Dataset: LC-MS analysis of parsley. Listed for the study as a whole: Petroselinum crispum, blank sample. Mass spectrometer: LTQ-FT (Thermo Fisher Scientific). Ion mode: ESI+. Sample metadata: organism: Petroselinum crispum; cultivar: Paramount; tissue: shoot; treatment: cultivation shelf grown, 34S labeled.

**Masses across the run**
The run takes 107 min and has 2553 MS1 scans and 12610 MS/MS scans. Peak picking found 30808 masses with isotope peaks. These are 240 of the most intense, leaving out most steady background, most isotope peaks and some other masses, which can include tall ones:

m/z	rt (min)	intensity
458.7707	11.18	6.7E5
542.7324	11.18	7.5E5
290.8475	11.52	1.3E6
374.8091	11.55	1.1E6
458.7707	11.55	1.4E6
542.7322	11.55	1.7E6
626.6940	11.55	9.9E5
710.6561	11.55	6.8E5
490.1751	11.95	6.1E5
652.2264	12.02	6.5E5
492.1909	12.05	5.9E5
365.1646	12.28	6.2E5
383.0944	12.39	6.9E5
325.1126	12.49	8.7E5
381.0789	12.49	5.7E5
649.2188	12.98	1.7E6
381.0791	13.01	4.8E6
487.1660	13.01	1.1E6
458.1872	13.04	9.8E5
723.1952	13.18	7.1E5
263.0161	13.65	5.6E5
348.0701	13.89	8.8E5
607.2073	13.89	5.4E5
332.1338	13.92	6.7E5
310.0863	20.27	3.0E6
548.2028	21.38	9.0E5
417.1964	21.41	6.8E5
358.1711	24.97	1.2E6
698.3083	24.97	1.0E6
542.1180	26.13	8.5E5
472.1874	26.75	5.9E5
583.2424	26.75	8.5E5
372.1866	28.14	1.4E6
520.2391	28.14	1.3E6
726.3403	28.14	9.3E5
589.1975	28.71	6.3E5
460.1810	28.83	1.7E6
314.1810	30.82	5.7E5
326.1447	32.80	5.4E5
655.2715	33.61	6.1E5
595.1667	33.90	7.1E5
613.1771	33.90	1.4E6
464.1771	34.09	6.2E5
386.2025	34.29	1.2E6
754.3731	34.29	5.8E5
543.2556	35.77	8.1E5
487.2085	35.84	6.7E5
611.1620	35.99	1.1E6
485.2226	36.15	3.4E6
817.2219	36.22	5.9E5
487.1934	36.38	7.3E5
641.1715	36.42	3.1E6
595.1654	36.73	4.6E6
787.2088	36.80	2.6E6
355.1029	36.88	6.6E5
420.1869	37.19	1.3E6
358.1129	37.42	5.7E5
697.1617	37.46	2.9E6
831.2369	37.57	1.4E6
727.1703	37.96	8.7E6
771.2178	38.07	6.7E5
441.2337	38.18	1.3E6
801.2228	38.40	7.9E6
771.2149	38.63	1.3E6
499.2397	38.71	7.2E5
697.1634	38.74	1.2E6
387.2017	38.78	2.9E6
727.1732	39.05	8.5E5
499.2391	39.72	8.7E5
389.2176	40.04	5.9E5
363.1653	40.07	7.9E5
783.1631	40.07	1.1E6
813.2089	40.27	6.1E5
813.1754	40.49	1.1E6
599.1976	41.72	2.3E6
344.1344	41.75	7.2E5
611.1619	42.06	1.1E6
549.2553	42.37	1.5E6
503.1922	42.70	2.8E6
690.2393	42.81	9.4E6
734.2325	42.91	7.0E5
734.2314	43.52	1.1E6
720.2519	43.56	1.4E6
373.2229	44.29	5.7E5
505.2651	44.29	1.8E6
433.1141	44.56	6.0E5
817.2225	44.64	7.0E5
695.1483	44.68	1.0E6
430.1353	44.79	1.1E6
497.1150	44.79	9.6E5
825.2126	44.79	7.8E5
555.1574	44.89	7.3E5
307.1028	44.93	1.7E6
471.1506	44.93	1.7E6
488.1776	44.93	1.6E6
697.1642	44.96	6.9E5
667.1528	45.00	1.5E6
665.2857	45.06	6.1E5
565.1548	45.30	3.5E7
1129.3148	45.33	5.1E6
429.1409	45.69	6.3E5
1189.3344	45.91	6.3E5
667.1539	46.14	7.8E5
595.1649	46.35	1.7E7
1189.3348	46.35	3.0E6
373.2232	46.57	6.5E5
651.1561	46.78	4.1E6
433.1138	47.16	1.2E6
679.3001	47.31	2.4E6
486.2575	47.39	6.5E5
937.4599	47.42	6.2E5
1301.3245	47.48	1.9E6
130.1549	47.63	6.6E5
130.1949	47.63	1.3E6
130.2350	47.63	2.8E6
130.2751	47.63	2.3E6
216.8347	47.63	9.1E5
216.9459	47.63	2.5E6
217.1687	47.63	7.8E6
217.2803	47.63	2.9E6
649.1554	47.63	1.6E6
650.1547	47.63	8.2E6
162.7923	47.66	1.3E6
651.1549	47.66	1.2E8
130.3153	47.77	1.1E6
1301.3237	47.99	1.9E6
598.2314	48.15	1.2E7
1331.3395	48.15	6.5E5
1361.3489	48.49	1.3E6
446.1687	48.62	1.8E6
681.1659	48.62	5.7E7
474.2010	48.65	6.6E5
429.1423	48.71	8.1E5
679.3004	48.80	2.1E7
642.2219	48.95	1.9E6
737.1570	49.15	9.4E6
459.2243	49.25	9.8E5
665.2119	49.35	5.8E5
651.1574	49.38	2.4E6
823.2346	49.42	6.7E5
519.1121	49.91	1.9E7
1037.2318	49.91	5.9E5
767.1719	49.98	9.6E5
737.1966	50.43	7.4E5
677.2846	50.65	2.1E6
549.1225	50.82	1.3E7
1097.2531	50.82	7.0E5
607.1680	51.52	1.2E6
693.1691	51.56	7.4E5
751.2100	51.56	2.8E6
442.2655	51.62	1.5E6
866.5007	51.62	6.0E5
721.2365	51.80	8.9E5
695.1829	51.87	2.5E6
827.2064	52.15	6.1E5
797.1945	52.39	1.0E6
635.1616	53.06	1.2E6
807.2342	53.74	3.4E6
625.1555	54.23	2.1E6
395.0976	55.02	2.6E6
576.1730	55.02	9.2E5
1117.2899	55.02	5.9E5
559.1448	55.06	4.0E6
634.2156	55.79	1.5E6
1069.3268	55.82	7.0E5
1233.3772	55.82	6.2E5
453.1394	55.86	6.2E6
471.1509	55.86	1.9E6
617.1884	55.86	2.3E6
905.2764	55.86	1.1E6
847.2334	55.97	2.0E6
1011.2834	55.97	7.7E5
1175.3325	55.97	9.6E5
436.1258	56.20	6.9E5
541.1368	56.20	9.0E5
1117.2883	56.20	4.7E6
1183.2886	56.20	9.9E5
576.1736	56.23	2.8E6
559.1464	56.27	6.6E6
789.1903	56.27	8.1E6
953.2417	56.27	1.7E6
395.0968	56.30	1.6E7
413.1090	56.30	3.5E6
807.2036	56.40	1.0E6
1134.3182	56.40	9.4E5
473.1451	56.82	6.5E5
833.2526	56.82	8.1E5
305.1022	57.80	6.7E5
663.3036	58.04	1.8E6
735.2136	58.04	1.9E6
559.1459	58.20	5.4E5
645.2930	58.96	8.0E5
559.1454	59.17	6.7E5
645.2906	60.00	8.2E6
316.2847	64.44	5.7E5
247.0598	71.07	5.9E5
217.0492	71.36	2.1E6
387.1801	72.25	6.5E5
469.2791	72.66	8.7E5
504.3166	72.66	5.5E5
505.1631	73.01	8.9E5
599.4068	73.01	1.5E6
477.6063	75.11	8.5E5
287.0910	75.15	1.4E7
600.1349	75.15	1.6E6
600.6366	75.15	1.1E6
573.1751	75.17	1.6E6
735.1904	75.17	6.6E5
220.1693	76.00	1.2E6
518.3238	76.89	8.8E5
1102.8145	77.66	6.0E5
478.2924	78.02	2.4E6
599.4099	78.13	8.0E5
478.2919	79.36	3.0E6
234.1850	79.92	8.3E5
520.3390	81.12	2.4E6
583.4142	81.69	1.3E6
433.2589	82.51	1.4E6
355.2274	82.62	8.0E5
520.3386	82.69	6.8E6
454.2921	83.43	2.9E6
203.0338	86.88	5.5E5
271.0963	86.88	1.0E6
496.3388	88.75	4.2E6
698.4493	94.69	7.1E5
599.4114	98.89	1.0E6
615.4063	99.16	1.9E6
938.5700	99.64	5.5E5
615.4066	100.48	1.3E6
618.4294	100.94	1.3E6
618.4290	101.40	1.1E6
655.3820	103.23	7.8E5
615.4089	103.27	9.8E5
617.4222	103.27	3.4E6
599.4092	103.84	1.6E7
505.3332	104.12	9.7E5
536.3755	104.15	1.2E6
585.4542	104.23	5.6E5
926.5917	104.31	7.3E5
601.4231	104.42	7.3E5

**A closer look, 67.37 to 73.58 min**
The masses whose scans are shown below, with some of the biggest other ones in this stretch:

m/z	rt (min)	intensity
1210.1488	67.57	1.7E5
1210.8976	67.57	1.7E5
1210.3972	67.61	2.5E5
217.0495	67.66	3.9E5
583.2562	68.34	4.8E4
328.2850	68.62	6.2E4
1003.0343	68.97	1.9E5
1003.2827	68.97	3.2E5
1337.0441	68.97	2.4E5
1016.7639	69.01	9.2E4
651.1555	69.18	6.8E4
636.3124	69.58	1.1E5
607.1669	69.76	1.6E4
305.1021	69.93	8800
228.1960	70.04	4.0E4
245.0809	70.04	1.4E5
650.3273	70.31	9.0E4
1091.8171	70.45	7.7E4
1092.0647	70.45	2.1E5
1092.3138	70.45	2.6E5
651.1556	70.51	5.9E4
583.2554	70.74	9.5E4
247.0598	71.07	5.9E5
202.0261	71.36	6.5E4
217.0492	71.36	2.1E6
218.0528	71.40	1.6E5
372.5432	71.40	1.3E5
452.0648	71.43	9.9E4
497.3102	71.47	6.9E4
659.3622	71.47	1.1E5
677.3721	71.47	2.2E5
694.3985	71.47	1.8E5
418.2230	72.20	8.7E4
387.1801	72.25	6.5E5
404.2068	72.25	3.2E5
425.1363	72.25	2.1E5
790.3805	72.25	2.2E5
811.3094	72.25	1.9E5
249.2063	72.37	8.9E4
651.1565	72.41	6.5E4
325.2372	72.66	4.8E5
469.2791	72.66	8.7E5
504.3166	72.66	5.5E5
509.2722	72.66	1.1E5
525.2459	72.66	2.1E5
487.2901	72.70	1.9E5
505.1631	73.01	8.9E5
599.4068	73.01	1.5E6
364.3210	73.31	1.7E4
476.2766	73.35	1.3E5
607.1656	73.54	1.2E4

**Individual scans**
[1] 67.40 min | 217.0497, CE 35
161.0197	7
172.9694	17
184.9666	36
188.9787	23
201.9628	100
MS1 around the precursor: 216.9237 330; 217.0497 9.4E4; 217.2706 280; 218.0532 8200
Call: Probably not a sample metabolite as such: iron adduct ion, FeC6H18O3Na+. A better scan would help confirm this. (p = 0.74)

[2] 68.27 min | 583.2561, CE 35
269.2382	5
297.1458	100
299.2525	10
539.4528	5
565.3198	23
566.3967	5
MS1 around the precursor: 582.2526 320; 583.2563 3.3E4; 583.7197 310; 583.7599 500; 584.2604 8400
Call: Candidate ion formulas, none certain: C23H44N4O9PS+ 0.43.

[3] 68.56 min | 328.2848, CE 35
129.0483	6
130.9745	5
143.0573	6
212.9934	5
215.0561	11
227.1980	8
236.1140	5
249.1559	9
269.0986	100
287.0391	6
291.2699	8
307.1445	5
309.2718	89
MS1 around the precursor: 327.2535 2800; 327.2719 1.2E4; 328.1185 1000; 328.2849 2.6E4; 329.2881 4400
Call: Ion formula probably C19H38NO3+. Much of the strong signal is not assigned to this ion.

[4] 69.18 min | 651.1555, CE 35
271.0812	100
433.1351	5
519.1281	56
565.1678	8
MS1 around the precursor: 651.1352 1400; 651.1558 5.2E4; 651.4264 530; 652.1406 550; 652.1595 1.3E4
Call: Candidate ion formulas, none certain: C21H37N2O17P2+ 0.56. If right, neutral C21H36N2O17P2, [M+H]+.

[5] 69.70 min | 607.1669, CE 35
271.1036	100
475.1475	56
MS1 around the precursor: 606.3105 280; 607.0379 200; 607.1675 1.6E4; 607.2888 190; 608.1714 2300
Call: Candidate ion formulas, none certain: C29H27N4O11+ 0.10.

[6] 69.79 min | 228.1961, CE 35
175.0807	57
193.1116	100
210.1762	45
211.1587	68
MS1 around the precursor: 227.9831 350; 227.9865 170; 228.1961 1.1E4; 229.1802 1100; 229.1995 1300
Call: Ion formula probably C13H26NO2+. Much of the strong signal is not assigned to this ion.

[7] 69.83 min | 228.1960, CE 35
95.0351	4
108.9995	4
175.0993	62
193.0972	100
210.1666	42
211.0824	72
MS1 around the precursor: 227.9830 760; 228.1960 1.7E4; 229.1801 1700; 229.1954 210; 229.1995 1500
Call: Ion formula probably C13H26NO2+. Much of the strong signal is not assigned to this ion.

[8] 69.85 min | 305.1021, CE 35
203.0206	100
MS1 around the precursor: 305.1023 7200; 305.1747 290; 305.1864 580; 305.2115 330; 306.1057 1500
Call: Ion formula probably C16H17O6+. A better scan would help confirm this. Much of the strong signal is not assigned to this ion.

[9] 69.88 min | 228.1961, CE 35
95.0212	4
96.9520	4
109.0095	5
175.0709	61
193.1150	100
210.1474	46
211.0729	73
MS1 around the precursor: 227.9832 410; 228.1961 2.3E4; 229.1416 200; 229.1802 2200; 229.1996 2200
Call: Ion formula probably C13H26NO2+. A better scan would help confirm this. Much of the strong signal is not assigned to this ion.

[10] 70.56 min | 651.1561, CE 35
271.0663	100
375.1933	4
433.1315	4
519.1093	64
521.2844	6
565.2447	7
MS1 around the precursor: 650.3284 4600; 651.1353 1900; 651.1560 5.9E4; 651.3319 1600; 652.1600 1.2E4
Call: Candidate ion formulas, none certain: C21H37N2O17P2+ 0.58. If right, neutral C21H36N2O17P2, [M+H]+.

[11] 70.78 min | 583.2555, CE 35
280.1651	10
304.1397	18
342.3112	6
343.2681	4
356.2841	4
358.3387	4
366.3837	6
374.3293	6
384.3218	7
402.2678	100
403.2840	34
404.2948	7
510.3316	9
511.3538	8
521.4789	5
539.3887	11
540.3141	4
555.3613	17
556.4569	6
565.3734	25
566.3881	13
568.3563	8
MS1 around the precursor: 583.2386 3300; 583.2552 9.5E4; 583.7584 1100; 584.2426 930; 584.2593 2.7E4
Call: Candidate ion formulas, none certain: C23H44N4O9PS+ 0.27.

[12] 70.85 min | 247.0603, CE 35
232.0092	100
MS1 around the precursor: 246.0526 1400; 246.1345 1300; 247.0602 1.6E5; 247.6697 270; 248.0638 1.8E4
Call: Ion formula probably C13H11O5+. Much of the strong signal is not assigned to this ion.

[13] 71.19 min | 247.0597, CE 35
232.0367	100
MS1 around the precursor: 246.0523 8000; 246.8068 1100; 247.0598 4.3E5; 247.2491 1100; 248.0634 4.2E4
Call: [M+H]+ of C13H10O5; best candidate, uncertain: Isopimpinellin, COc1c2ccoc2c(OC)c2oc(=O)ccc12. (p = 0.53).
Structure candidates for C13H10O5 [M+H]+, most likely first:
- Isopimpinellin, COc1c2ccoc2c(OC)c2oc(=O)ccc12: 53%
- 5,6-dimethoxyfuro[2,3-h]chromen-2-one, COc1c(OC)c2occc2c2oc(=O)ccc12: 7%
- 4,9-dimethoxyfuro[3,2-g]chromen-5-one, COc1c2occc2c(OC)c2c(=O)ccoc12: 5%
- 4,9-dimethoxyfuro[2,3-g]chromen-6-one, COc1c2ccc(=O)oc2c(OC)c2ccoc12: 5%
- 3,4-dimethoxyfuro[3,2-g]chromen-7-one, COc1coc2cc3oc(=O)ccc3c(OC)c12: 5%
- other: 25%

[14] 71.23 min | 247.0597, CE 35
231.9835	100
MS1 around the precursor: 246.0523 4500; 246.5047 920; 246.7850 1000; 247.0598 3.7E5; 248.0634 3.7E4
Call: The ion is C13H11O5+. A better scan would help confirm this. Much of the strong signal is not assigned to this ion.

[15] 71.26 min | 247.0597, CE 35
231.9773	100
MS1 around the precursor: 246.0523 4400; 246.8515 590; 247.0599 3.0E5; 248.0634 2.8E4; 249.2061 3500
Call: The ion is C13H11O5+. A better scan would help confirm this. Much of the strong signal is not assigned to this ion.

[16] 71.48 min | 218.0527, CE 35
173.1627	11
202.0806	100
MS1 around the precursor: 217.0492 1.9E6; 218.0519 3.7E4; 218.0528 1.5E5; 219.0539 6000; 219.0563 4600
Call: Ion formula probably C12H9O4+. What was isolated is the M+1 isotope of that ion.

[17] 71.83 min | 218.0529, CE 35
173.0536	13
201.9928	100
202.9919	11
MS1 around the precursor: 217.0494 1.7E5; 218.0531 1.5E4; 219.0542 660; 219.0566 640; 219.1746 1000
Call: Ion formula probably C12H9O4+. What was isolated is the M+1 isotope of that ion.

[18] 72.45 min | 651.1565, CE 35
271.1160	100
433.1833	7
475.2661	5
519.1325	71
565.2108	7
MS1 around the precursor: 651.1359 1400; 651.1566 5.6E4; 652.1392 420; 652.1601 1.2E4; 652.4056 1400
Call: Candidate ion formulas, none certain: C24H38NaO15P2+ 0.51. If right, neutral C24H38O15P2, [M+Na]+.

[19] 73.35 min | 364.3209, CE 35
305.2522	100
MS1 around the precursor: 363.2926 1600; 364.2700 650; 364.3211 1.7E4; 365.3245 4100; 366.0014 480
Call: Ion formula probably C23H42NO2+. Much of the strong signal is not assigned to this ion.

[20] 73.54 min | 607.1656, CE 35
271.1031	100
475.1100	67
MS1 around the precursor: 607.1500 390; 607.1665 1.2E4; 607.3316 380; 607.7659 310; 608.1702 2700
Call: Candidate ion formulas, none certain: C28H31O15+ 0.83. If right, neutral C28H30O15, [M+H]+.

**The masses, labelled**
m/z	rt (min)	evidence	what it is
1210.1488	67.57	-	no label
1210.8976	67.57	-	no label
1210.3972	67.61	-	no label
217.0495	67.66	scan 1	probably an iron adduct ion
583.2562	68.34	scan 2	no label
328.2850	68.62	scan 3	tentatively C19H38NO3+ (the spectrum may be mixed)
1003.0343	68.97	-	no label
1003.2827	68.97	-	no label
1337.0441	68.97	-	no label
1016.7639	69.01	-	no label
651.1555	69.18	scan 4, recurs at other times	no label (perhaps background, or a peak's tail)
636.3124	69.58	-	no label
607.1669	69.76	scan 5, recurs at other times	no label (perhaps background, or a peak's tail)
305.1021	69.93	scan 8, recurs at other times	tentatively C16H17O6+ (the spectrum may be mixed) (perhaps background, or a peak's tail)
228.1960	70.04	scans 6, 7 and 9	tentatively C13H26NO2+ (the spectrum may be mixed)
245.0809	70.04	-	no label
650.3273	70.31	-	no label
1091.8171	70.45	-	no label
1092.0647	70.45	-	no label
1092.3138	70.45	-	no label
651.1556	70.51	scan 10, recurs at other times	no label (perhaps background, or a peak's tail)
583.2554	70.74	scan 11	no label
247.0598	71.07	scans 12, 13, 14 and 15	tentatively Isopimpinellin, C13H10O5 [M+H]+
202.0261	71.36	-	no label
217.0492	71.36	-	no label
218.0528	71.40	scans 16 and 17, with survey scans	probably an isotope peak of 217.0492
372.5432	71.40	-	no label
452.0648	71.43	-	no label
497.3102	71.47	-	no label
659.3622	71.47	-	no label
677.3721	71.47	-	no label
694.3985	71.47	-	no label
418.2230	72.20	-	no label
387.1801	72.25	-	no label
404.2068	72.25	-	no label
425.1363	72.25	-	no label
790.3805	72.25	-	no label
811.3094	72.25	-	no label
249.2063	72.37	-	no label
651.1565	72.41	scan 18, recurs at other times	no label (perhaps background, or a peak's tail)
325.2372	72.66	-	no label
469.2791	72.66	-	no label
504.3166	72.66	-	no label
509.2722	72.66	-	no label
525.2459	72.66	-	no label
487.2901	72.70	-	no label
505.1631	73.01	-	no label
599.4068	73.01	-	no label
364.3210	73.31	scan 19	tentatively C23H42NO2+ (the spectrum may be mixed)
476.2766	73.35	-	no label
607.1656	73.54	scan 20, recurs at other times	no label (perhaps background, or a peak's tail)